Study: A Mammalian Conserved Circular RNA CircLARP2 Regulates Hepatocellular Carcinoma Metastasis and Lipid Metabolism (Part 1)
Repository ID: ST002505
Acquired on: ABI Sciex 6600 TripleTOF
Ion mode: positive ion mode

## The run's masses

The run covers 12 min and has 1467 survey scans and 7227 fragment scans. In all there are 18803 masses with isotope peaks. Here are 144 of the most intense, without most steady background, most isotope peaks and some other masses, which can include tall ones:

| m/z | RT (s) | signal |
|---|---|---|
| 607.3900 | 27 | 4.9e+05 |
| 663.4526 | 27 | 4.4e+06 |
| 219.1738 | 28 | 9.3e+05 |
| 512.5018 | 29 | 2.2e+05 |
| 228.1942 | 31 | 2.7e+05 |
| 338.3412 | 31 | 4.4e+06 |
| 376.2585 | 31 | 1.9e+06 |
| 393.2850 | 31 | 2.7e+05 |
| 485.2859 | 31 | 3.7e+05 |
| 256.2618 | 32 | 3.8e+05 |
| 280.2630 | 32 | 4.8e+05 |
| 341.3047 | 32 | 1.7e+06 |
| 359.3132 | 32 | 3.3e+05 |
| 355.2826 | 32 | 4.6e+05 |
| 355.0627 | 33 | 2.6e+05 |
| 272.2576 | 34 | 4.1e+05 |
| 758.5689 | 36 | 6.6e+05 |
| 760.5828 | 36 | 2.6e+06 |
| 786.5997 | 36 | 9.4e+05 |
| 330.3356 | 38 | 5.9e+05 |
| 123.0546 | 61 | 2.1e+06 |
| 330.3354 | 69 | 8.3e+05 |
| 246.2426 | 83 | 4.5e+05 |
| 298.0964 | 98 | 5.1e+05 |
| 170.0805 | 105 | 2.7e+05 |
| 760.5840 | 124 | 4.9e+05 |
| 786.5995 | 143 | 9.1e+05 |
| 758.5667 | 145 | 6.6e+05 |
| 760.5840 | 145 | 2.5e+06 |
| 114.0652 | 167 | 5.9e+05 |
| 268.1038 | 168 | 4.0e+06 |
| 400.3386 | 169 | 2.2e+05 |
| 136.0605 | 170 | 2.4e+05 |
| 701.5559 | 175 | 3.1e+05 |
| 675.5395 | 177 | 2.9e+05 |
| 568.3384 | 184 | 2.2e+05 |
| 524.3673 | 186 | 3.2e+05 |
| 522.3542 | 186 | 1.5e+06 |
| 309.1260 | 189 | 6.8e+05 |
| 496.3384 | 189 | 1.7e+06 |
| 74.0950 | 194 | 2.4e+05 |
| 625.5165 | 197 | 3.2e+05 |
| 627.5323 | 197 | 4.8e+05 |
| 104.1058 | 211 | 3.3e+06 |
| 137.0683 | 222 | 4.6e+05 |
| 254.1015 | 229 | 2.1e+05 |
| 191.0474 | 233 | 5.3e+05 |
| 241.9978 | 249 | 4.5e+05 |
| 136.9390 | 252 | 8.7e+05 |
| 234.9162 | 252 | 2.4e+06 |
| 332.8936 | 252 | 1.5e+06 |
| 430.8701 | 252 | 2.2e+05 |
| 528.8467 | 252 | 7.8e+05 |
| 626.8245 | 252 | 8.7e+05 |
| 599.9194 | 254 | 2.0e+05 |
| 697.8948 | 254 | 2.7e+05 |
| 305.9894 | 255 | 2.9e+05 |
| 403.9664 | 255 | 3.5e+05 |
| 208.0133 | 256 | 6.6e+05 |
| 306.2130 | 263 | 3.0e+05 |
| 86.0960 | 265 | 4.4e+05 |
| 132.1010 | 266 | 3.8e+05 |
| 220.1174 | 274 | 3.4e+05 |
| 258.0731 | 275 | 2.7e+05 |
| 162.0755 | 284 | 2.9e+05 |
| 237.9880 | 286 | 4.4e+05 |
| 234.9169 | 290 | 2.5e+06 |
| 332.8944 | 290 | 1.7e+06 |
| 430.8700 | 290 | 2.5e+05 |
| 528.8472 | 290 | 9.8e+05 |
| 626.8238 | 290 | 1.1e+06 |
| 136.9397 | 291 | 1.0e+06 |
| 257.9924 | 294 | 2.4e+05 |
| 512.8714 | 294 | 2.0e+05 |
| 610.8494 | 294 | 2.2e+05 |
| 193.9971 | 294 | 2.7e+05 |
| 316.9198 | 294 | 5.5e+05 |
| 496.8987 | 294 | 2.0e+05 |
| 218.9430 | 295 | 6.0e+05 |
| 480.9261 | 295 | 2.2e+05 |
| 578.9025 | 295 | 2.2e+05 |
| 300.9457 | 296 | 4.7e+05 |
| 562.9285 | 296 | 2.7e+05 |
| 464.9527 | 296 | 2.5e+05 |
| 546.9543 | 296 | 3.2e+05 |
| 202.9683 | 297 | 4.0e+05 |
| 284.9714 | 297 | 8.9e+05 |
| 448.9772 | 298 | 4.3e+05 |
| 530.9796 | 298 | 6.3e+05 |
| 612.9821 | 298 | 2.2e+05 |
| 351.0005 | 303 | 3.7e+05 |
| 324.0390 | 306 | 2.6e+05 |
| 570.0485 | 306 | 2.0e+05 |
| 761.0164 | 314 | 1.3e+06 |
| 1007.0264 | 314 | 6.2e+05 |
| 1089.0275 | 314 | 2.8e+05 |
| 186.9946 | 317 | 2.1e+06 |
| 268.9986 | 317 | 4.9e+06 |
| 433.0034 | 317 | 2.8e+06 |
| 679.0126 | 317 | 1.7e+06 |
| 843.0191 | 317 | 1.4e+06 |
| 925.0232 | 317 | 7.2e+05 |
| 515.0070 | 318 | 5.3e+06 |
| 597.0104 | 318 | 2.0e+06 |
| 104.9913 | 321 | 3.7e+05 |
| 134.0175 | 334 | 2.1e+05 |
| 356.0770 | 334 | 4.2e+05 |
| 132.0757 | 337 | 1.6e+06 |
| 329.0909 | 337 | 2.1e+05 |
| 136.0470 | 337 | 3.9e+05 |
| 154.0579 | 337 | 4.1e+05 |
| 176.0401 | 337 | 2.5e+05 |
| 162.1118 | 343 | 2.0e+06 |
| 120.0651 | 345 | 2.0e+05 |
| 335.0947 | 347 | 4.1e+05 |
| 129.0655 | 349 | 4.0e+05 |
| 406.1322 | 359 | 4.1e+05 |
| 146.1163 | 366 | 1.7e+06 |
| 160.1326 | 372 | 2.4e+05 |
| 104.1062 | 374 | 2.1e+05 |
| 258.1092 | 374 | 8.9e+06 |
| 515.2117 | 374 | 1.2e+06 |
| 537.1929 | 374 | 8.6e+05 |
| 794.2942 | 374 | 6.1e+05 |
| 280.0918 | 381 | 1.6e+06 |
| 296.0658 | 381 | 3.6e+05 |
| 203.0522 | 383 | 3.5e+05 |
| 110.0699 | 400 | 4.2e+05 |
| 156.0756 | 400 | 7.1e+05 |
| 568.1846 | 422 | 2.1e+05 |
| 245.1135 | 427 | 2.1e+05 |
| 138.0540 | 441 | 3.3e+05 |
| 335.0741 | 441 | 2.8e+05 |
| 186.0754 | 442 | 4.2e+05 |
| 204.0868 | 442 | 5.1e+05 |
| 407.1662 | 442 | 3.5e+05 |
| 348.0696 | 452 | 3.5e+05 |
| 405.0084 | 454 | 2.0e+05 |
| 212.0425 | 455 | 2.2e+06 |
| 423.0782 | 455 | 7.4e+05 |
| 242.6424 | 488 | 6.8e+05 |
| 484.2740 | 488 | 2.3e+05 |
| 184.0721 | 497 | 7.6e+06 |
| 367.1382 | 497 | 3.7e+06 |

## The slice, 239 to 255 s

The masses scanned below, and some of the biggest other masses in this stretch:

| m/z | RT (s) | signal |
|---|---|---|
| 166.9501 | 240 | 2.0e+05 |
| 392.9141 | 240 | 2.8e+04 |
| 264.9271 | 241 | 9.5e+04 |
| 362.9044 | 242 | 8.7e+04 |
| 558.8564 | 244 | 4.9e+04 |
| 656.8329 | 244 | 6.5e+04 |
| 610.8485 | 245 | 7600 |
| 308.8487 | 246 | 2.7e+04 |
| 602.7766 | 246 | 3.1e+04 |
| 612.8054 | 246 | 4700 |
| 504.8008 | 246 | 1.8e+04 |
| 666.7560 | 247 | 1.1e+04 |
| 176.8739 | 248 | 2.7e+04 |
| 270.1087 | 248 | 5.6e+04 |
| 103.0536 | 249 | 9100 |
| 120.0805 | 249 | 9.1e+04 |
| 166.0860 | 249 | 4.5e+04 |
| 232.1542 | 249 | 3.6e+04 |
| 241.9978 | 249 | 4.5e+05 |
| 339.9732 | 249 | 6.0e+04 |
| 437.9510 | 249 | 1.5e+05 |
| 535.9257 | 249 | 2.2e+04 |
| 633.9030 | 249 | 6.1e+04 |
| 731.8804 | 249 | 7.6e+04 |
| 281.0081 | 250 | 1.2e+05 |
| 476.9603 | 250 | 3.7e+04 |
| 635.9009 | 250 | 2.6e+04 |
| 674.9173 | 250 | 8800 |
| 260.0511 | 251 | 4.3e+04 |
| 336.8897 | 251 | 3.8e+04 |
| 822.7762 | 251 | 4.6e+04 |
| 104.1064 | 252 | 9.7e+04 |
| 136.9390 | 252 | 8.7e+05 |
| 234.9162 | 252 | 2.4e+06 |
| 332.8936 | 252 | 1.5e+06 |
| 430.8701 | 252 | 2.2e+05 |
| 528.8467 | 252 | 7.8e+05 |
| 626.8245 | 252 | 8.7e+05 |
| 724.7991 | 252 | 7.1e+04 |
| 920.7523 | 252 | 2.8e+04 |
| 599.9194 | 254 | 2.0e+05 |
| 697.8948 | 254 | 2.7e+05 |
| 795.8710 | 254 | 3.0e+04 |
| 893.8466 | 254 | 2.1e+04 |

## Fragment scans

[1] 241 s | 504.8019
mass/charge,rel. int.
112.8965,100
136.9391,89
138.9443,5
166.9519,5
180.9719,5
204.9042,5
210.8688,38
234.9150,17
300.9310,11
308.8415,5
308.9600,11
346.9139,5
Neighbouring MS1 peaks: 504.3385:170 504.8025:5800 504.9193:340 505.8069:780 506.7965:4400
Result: Reads as inorganic or metal-containing ion. Confidence 0.65.

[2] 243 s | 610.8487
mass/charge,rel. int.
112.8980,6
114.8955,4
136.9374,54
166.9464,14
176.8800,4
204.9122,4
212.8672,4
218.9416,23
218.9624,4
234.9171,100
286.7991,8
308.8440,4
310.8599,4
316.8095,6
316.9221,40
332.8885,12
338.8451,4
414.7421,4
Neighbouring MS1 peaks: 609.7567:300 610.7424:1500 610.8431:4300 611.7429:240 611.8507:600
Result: Reads as inorganic or metal-containing ion. Confidence 0.80.

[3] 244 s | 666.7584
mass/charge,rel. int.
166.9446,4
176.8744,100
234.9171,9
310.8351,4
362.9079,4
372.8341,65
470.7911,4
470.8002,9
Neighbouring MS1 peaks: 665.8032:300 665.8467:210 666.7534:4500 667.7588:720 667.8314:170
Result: Reads as inorganic or metal-containing ion. Confidence 0.80.

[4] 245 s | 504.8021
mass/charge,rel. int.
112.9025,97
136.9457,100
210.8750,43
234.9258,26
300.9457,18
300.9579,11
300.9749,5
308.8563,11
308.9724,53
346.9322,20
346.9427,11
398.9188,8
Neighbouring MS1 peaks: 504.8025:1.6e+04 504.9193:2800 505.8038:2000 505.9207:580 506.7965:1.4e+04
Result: Reads as inorganic or metal-containing ion. Confidence 0.65.

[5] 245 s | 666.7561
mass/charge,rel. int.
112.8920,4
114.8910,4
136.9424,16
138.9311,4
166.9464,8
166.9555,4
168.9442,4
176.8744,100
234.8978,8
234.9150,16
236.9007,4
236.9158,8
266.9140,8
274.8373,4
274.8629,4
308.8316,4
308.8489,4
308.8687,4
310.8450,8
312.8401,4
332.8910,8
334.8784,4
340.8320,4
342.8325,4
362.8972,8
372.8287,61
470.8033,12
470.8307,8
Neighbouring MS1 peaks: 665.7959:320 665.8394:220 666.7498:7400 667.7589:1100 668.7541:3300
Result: Reads as inorganic or metal-containing ion. Confidence 0.80.

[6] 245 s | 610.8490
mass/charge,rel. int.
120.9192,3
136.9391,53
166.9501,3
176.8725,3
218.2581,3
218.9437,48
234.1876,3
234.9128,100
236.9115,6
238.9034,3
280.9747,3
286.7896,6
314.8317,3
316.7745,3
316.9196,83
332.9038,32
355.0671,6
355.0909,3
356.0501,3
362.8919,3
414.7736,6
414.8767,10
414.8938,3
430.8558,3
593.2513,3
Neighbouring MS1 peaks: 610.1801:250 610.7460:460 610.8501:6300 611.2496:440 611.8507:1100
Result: Reads as inorganic or metal-containing ion. Confidence 0.80.

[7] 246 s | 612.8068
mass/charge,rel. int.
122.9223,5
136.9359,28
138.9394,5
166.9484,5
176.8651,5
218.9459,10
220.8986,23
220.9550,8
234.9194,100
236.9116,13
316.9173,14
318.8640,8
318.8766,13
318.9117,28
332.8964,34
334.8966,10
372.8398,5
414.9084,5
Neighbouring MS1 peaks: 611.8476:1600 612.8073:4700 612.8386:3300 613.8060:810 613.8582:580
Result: Reads as inorganic or metal-containing ion. Confidence 0.80.

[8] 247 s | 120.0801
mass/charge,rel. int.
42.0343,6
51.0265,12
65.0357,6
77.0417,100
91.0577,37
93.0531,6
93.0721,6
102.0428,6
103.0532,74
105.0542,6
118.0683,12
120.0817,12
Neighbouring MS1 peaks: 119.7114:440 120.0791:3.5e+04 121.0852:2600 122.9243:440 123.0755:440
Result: Ion formula C8H10N+; adduct and structure open. A better scan would help confirm this. Some main peaks are unassigned, so the spectrum may be mixed.

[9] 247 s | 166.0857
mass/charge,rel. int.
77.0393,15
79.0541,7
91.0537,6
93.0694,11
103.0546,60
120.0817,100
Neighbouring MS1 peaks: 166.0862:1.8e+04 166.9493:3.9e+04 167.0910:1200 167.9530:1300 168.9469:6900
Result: [M+H]+, C9H11NO2, NC(Cc1ccccc1)C(=O)O, Phenylalanine [level 2] A positional isomer or stereoisomer could give the same spectrum. Class: Organic acids and derivatives > Carboxylic acids and derivatives.
Peaks:
120.0817 = C8H10N+ phenylalanine immonium
103.0546 = C8H7+
93.0694 = C7H9+ (piece *Cc1ccccc1)
91.0537 = C7H7+ benzyl/tropylium
79.0541 = C6H7+ (piece *c1ccccc1)
77.0393 = C6H5+ phenyl

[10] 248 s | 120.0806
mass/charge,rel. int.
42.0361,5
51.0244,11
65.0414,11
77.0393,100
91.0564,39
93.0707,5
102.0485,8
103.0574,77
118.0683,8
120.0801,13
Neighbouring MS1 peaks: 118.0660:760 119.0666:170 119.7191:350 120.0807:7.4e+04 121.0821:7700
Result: Ion formula C8H10N+; adduct and structure open. A better scan would help confirm this.

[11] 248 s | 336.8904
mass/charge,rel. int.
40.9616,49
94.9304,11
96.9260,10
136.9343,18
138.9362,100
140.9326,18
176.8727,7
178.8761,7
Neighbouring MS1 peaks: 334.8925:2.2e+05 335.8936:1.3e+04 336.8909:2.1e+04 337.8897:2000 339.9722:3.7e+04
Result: Reads as inorganic or metal-containing ion. Confidence 0.80.

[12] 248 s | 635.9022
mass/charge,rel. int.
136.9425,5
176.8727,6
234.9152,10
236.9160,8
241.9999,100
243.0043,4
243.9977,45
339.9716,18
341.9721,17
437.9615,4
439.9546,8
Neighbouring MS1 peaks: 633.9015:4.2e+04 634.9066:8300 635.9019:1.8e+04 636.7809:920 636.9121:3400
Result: Reads as inorganic or metal-containing ion. Confidence 0.80.

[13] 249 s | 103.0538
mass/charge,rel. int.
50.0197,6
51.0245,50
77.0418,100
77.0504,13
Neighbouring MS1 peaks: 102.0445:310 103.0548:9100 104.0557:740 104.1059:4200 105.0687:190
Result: Comes out with scan 9, which has this ion among its fragments, so it may be a piece broken off in the ion source. Going by this scan only: Ion formula C8H7+; adduct and structure open. May be an in-source fragment. Some main peaks are unassigned, so the spectrum may be mixed.

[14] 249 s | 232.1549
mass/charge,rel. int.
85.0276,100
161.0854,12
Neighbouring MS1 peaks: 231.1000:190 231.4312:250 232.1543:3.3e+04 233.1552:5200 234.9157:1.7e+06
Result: Ion formula C11H22NO4+; adduct and structure open. Confidence 0.98. Likely class: Fatty Acyls. A better scan would help confirm this.
Peaks:
85.0276 = C4H5O2+

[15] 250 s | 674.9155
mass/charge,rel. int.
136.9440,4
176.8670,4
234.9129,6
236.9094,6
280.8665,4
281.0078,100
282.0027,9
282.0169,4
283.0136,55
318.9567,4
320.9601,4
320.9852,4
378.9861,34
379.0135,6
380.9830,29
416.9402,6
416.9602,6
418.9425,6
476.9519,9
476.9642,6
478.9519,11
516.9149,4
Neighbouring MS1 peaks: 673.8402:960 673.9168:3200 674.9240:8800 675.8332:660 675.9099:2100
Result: Reads as inorganic or metal-containing ion. Confidence 0.65.

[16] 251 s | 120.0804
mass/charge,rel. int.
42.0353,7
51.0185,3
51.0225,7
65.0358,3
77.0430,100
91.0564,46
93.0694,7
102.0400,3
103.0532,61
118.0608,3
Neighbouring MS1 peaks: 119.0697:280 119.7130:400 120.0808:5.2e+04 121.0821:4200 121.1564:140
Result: Ion formula C8H10N+; adduct and structure open. A better scan would help confirm this. Some main peaks are unassigned, so the spectrum may be mixed.

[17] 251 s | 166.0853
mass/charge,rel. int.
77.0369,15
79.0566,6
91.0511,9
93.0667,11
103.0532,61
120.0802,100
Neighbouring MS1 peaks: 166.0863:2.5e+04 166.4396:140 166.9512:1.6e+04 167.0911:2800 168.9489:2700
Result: Phenylalanine, C9H11NO2, [M+H]+, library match (level 2). SMILES c1ccccc1CC(N)C(=O)O No standard was run, so an isomer is possible. Belongs to Organic acids and derivatives / Carboxylic acids and derivatives.
Peaks:
120.0802 = C8H10N+ phenylalanine immonium
103.0532 = C8H7+

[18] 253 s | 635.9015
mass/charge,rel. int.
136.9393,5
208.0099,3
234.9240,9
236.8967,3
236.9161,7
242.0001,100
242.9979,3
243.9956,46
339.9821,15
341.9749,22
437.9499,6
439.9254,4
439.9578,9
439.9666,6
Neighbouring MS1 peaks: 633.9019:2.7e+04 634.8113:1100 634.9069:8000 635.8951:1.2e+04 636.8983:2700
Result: Reads as inorganic or metal-containing ion. Confidence 0.65.

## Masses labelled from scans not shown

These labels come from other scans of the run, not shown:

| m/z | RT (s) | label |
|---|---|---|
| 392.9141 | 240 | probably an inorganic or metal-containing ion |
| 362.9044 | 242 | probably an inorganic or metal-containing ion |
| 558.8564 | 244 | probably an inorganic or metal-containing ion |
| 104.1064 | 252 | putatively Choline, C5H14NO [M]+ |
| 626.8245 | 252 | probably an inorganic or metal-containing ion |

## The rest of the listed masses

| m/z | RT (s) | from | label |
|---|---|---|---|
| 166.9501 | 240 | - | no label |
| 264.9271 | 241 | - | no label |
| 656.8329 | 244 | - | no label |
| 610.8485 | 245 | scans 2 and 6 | probably an inorganic or metal-containing ion |
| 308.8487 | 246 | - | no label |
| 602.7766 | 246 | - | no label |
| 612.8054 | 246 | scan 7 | probably an inorganic or metal-containing ion |
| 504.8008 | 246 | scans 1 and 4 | probably an inorganic or metal-containing ion |
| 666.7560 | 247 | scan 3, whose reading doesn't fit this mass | no label |
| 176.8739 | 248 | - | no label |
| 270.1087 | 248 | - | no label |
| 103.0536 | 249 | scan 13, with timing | C8H7+, probably an in-source fragment of the molecule that gives 166.0860 (putatively Phenylalanine) |
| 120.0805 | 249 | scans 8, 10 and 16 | probably C8H10N+ (the spectrum may be mixed) |
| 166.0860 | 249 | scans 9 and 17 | putatively Phenylalanine, C9H11NO2 [M+H]+ |
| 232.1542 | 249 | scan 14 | probably C11H22NO4+ |
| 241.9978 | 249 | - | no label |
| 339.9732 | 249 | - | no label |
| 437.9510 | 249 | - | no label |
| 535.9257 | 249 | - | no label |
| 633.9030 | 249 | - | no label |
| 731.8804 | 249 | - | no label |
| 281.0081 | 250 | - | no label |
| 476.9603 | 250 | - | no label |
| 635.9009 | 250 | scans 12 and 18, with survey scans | probably an isotope peak of 633.9030 |
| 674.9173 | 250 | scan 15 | probably an inorganic or metal-containing ion |
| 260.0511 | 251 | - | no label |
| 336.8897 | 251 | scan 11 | probably an inorganic or metal-containing ion |
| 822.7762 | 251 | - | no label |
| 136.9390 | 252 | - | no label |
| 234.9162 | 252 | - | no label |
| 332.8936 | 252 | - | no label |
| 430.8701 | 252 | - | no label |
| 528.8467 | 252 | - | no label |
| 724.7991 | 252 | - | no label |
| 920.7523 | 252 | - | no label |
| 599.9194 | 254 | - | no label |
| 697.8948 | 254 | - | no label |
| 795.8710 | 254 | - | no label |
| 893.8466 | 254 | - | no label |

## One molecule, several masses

- At 249 s, 2 masses probably come from one molecule, putatively Phenylalanine (C9H11NO2): 166.0860 [M+H]+ and 103.0536 fragment.